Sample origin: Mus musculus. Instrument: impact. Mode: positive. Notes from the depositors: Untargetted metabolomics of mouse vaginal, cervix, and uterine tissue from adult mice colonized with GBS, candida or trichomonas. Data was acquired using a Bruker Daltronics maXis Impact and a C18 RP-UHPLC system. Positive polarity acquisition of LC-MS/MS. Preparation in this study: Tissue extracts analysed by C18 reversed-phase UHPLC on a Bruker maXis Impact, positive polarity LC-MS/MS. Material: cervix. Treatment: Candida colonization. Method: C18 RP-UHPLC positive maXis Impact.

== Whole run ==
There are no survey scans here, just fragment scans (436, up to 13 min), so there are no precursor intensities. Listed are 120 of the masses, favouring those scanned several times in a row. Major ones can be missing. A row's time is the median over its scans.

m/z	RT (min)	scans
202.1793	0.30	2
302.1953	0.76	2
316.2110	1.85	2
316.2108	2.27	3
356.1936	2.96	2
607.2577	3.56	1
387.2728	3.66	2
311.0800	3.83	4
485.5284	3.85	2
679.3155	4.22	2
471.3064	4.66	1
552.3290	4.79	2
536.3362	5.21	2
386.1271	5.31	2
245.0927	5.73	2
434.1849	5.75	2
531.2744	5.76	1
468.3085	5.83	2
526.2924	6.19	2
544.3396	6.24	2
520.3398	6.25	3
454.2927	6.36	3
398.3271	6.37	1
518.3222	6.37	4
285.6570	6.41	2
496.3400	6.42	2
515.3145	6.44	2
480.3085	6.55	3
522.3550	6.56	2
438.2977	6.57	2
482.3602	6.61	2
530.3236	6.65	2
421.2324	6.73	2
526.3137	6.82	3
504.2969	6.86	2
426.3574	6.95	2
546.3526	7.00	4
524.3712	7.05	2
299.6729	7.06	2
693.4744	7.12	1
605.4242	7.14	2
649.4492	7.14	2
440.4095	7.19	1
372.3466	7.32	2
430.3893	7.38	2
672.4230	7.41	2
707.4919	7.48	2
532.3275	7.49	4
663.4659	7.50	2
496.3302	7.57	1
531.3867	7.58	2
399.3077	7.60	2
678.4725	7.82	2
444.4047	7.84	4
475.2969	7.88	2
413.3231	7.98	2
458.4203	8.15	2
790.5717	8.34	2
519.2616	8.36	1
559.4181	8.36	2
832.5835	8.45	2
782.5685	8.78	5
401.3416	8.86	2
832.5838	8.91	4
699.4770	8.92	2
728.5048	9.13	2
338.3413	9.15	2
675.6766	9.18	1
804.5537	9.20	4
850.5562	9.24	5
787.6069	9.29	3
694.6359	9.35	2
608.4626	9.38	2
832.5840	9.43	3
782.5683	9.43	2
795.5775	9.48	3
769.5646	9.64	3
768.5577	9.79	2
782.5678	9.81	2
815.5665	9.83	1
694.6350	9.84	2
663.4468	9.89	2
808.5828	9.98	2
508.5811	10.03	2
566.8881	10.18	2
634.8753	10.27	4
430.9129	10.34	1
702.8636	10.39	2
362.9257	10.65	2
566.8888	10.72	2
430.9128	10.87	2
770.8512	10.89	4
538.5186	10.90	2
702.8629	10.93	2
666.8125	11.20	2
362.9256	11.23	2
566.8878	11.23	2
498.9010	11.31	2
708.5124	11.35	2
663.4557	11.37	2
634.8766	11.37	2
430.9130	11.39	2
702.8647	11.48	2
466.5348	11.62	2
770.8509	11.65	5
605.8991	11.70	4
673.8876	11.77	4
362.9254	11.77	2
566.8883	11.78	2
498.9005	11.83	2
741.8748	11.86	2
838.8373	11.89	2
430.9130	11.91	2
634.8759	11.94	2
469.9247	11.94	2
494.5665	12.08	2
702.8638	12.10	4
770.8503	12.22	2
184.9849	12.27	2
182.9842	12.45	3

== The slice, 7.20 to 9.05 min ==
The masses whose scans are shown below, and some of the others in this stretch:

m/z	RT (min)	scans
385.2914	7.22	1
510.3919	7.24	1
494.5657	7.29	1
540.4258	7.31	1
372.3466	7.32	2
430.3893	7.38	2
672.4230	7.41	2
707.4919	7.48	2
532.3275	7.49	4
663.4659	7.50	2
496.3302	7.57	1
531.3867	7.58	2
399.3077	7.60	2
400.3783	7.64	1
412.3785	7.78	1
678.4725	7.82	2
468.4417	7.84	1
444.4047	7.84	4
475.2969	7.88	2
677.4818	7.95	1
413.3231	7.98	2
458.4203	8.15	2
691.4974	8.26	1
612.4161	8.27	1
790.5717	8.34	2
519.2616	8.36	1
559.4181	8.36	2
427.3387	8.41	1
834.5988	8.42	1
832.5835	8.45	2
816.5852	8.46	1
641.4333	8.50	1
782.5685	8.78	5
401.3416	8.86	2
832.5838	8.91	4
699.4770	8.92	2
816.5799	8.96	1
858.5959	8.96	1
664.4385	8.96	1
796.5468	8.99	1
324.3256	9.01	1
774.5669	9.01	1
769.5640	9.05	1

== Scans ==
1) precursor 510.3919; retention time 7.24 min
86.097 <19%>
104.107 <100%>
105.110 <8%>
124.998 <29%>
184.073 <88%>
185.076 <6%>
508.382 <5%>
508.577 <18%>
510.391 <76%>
Ion C26H57NO6P+, likely [M+H]+ of C26H56NO6P; structure open. This scan alone may not settle the call.
Peak assignments:
m/z 86.097 C5H12N+
m/z 104.107 C5H14NO+
m/z 510.391 precursor

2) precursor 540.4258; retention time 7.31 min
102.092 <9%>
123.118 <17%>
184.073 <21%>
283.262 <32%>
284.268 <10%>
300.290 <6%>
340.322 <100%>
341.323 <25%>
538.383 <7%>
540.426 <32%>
Ion C31H58NO6+, likely [M+H]+ of C31H57NO6; structure open. Class: Fatty Acyls. This scan alone may not settle the call.
Peak assignments:
m/z 102.092 C5H12NO+
m/z 283.262 C18H35O2+
m/z 300.290 C18H38NO2+
m/z 340.322 C21H42NO2+
m/z 540.426 precursor
Ranked candidates for C31H57NO6 [M+H]+:
CCCCCCCCCCCCCCCC(=O)OCCN1C(C)(C)CC(OC(=O)CCC(=O)O)CC1(C)C (in silico) 18%
none of these 82%

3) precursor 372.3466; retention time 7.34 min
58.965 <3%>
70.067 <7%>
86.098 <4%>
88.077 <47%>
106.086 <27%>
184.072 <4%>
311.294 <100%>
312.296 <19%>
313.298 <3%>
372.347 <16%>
Ion C22H46NO3+, likely [M+H]+ of C22H45NO3; structure open. Class: Fatty Acyls. This scan alone may not settle the call.
Peak assignments:
m/z 106.086 C4H12NO2+
m/z 311.294 C20H39O2+
m/z 372.347 precursor
Ranked candidates for C22H45NO3 [M+H]+:
N,N-bis(2-hydroxyethyl)octadecanamide, CCCCCCCCCCCCCCCCCC(=O)N(CCO)CCO 23%
2-(2-hydroxyethylamino)ethyl octadecanoate, CCCCCCCCCCCCCCCCCC(=O)OCCNCCO 19%
none of these 58%

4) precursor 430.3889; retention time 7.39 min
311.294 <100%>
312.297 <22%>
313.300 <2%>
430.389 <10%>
Tentatively bis(2-hydroxyethyl)-methyl-(2-octadecanoyloxyethyl)azanium, CCCCCCCCCCCCCCCCCC(=O)OCC[N+](C)(CCO)CCO or a related isomer (C25H52NO4, [M]+).
Peak assignments:
m/z 311.294 C20H39O2+
m/z 430.389 precursor

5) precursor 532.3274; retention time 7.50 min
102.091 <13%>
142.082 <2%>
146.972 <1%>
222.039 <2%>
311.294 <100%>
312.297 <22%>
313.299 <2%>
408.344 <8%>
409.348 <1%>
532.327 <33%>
By mass alone: 102.091 C5H12NO+. Tentative formulas, best first: C31H50NO2S2+ 0.17.

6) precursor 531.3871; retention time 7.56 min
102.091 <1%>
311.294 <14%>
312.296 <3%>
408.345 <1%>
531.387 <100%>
Ion C27H56NaO8+, likely [M+Na]+ of C27H56O8; structure open. Class: Organooxygen compounds. This ion alone may not settle the call.
Peak assignments:
m/z 311.294 C20H39O2+
m/z 531.387 precursor

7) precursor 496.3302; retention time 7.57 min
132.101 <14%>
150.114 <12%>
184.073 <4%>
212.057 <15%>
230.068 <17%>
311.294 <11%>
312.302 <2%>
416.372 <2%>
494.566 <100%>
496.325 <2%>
Tentative composition C24H50NO7S+. This ion alone may not settle the call.

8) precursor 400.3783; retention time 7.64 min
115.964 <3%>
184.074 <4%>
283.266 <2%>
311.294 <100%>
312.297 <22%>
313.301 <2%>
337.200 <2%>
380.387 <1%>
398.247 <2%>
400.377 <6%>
Tentative composition C24H50NO3+. This scan alone may not settle the call.
Peak assignments:
m/z 311.294 C20H39O2+
m/z 400.377 precursor
Ranked candidates for C24H50NO3 [M]+:
2-hydroxyethyl-dimethyl-(2-octadecanoyloxyethyl)azanium, CCCCCCCCCCCCCCCCCC(=O)OCC[N+](C)(C)CCO 33%
none of these 67%

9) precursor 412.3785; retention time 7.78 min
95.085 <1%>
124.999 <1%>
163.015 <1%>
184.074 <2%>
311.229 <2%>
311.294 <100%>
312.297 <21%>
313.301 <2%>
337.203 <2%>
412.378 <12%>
Tentative composition C25H50NO3+.
Peak assignments:
m/z 311.294 C20H39O2+
m/z 412.378 precursor
Ranked candidates for C25H50NO3 [M]+:
2-(4-methylmorpholin-4-ium-4-yl)ethyl octadecanoate, CCCCCCCCCCCCCCCCCC(=O)OCC[N+]1(C)CCOCC1 24%
none of these 76%

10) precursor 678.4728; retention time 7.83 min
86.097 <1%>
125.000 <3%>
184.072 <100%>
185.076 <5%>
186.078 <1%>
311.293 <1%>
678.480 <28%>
Probably PC 27:1;O, C35H68NO9P, as [M+H]+.

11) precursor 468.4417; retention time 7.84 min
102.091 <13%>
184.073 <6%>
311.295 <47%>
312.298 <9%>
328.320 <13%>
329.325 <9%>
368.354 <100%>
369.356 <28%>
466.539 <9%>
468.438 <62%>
Tentatively CCCCCCCCCCCCCCCCCC(=O)OCCN1C(C)(C)CC(O)CC1(C)C or a related isomer (C29H57NO3, [M+H]+). Class: Fatty Acyls.
Peak assignments:
m/z 102.091 C5H12NO+
m/z 311.295 C20H39O2+
m/z 328.320 C20H42NO2+
m/z 368.354 C23H46NO2+
m/z 468.438 precursor

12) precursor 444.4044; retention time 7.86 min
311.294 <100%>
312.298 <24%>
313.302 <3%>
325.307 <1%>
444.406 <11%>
Tentative composition C26H54NO4+.
Peak assignments:
m/z 311.294 C20H39O2+
m/z 444.406 precursor
Ranked candidates for C26H54NO4 [M]+:
CCCCCCCCCCCCCCCCCC(=O)OCC[N+](C)(C)CCOCCO (in silico) 11%
none of these 89%

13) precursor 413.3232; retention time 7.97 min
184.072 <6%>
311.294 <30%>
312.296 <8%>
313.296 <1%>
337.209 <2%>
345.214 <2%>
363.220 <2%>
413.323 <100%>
Not annotated.

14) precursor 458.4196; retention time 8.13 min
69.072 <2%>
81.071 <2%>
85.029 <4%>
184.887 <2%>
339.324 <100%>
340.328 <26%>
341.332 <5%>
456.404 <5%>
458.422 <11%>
Tentative formulas, best first: C27H56NO4+ 0.67.

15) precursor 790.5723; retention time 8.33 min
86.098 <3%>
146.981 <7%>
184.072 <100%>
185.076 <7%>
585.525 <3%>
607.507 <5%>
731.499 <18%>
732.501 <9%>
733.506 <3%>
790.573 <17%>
Tentative composition C44H82NNaO7P+. Class: Glycerophospholipids.
Peak assignments:
m/z 146.981 C2H5NaO4P+
m/z 731.499 C41H73NaO7P+
m/z 790.573 precursor

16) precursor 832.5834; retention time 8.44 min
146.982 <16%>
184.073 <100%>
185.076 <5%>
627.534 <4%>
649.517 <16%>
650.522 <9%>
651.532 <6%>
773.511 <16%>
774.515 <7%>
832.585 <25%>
Tentative composition C46H84NNaO8P+.
Peak assignments:
m/z 146.982 C2H5NaO4P+
m/z 650.522 C37H74NNaO4P+
m/z 773.511 C43H75NaO8P+
m/z 832.585 precursor

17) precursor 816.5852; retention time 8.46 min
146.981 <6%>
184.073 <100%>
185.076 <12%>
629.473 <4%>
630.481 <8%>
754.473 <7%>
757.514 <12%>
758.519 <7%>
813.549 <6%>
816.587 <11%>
Tentative composition C46H84NNaO7P+.
Peak assignments:
m/z 630.481 C33H70NNaO6P+
m/z 757.514 C43H75NaO7P+
m/z 816.587 precursor

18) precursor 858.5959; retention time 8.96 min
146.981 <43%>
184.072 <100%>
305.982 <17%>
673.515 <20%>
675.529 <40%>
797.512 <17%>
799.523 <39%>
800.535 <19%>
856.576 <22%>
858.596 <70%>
Tentative composition C48H86NNaO8P+.
Peak assignments:
m/z 146.981 C2H5NaO4P+
m/z 799.523 C45H77NaO8P+
m/z 800.535 C45H78NaO8P+•
m/z 858.596 precursor

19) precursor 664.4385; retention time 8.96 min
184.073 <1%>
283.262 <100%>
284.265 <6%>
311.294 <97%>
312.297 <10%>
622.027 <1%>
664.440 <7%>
Tentative formulas, best first: C35H63NNaO9+ 0.09.

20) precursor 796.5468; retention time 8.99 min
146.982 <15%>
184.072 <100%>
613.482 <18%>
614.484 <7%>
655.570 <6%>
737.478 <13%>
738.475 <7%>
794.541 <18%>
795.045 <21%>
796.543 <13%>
Tentative composition C42H80NNaO9P+.
Peak assignments:
m/z 146.982 C2H5NaO4P+
m/z 796.543 precursor

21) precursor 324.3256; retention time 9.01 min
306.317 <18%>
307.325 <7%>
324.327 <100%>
Ion C21H42NO+, likely [M+H]+ of C21H41NO; structure open.
Peak assignments:
m/z 306.317 C21H40N+
m/z 324.327 precursor

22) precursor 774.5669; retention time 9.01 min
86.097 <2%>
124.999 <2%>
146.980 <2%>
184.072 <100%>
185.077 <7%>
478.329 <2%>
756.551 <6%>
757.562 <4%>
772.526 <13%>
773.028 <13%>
A weak lead: PC 34:2;O, C42H80NO9P, [M+H]+.
Peak assignments:
m/z 756.551 C42H79NO8P+

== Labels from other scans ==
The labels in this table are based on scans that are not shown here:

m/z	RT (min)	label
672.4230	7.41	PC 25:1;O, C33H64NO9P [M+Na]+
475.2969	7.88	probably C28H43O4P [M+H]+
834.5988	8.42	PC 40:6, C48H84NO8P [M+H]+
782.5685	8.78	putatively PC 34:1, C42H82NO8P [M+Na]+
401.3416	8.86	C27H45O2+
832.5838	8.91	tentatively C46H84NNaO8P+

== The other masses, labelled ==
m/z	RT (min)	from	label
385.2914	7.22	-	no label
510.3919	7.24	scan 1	probably C26H56NO6P [M+H]+
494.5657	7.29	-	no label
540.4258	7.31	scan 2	probably C31H57NO6 [M+H]+
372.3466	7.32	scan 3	probably C22H45NO3 [M+H]+
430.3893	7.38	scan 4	tentatively bis(2-hydroxyethyl)-methyl-(2-octadecanoyloxyethyl)azanium or an isomer, C25H52NO4 [M]+, usually a lab contaminant
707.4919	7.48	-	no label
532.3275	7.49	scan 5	no label
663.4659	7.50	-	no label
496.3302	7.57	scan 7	tentatively C24H50NO7S+
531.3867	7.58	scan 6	probably C27H56O8 [M+Na]+
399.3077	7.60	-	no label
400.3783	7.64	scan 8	tentatively C24H50NO3+
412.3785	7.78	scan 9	tentatively C25H50NO3+
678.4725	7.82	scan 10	likely PC 27:1;O, C35H68NO9P [M+H]+
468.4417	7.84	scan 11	tentatively CCCCCCCCCCCCCCCCCC(=O)OCCN1C(C)(C)CC(O)CC1(C)C or an isomer, C29H57NO3 [M+H]+, usually a lab contaminant
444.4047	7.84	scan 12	tentatively C26H54NO4+
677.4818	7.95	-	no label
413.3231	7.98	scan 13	no label
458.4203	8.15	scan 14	no label
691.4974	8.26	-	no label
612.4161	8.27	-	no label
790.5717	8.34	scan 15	tentatively C44H82NNaO7P+
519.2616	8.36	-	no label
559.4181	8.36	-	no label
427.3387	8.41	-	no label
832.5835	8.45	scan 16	tentatively C46H84NNaO8P+
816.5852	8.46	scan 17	tentatively C46H84NNaO7P+
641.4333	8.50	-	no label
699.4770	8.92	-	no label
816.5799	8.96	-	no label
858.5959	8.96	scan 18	tentatively C48H86NNaO8P+
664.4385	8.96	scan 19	no label
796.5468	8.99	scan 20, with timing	probably [M+Na]+ of the molecule that gives 774.5669 (tentatively PC 34:2;O)
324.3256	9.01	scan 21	probably C21H41NO [M+H]+
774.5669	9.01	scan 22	tentatively PC 34:2;O, C42H80NO9P [M+H]+
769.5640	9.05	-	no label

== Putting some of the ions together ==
- At 9.01 min, 2 masses probably come from one molecule, tentatively PC 34:2;O (C42H80NO9P): 774.5669 [M+H]+ and 796.5468 [M+Na]+.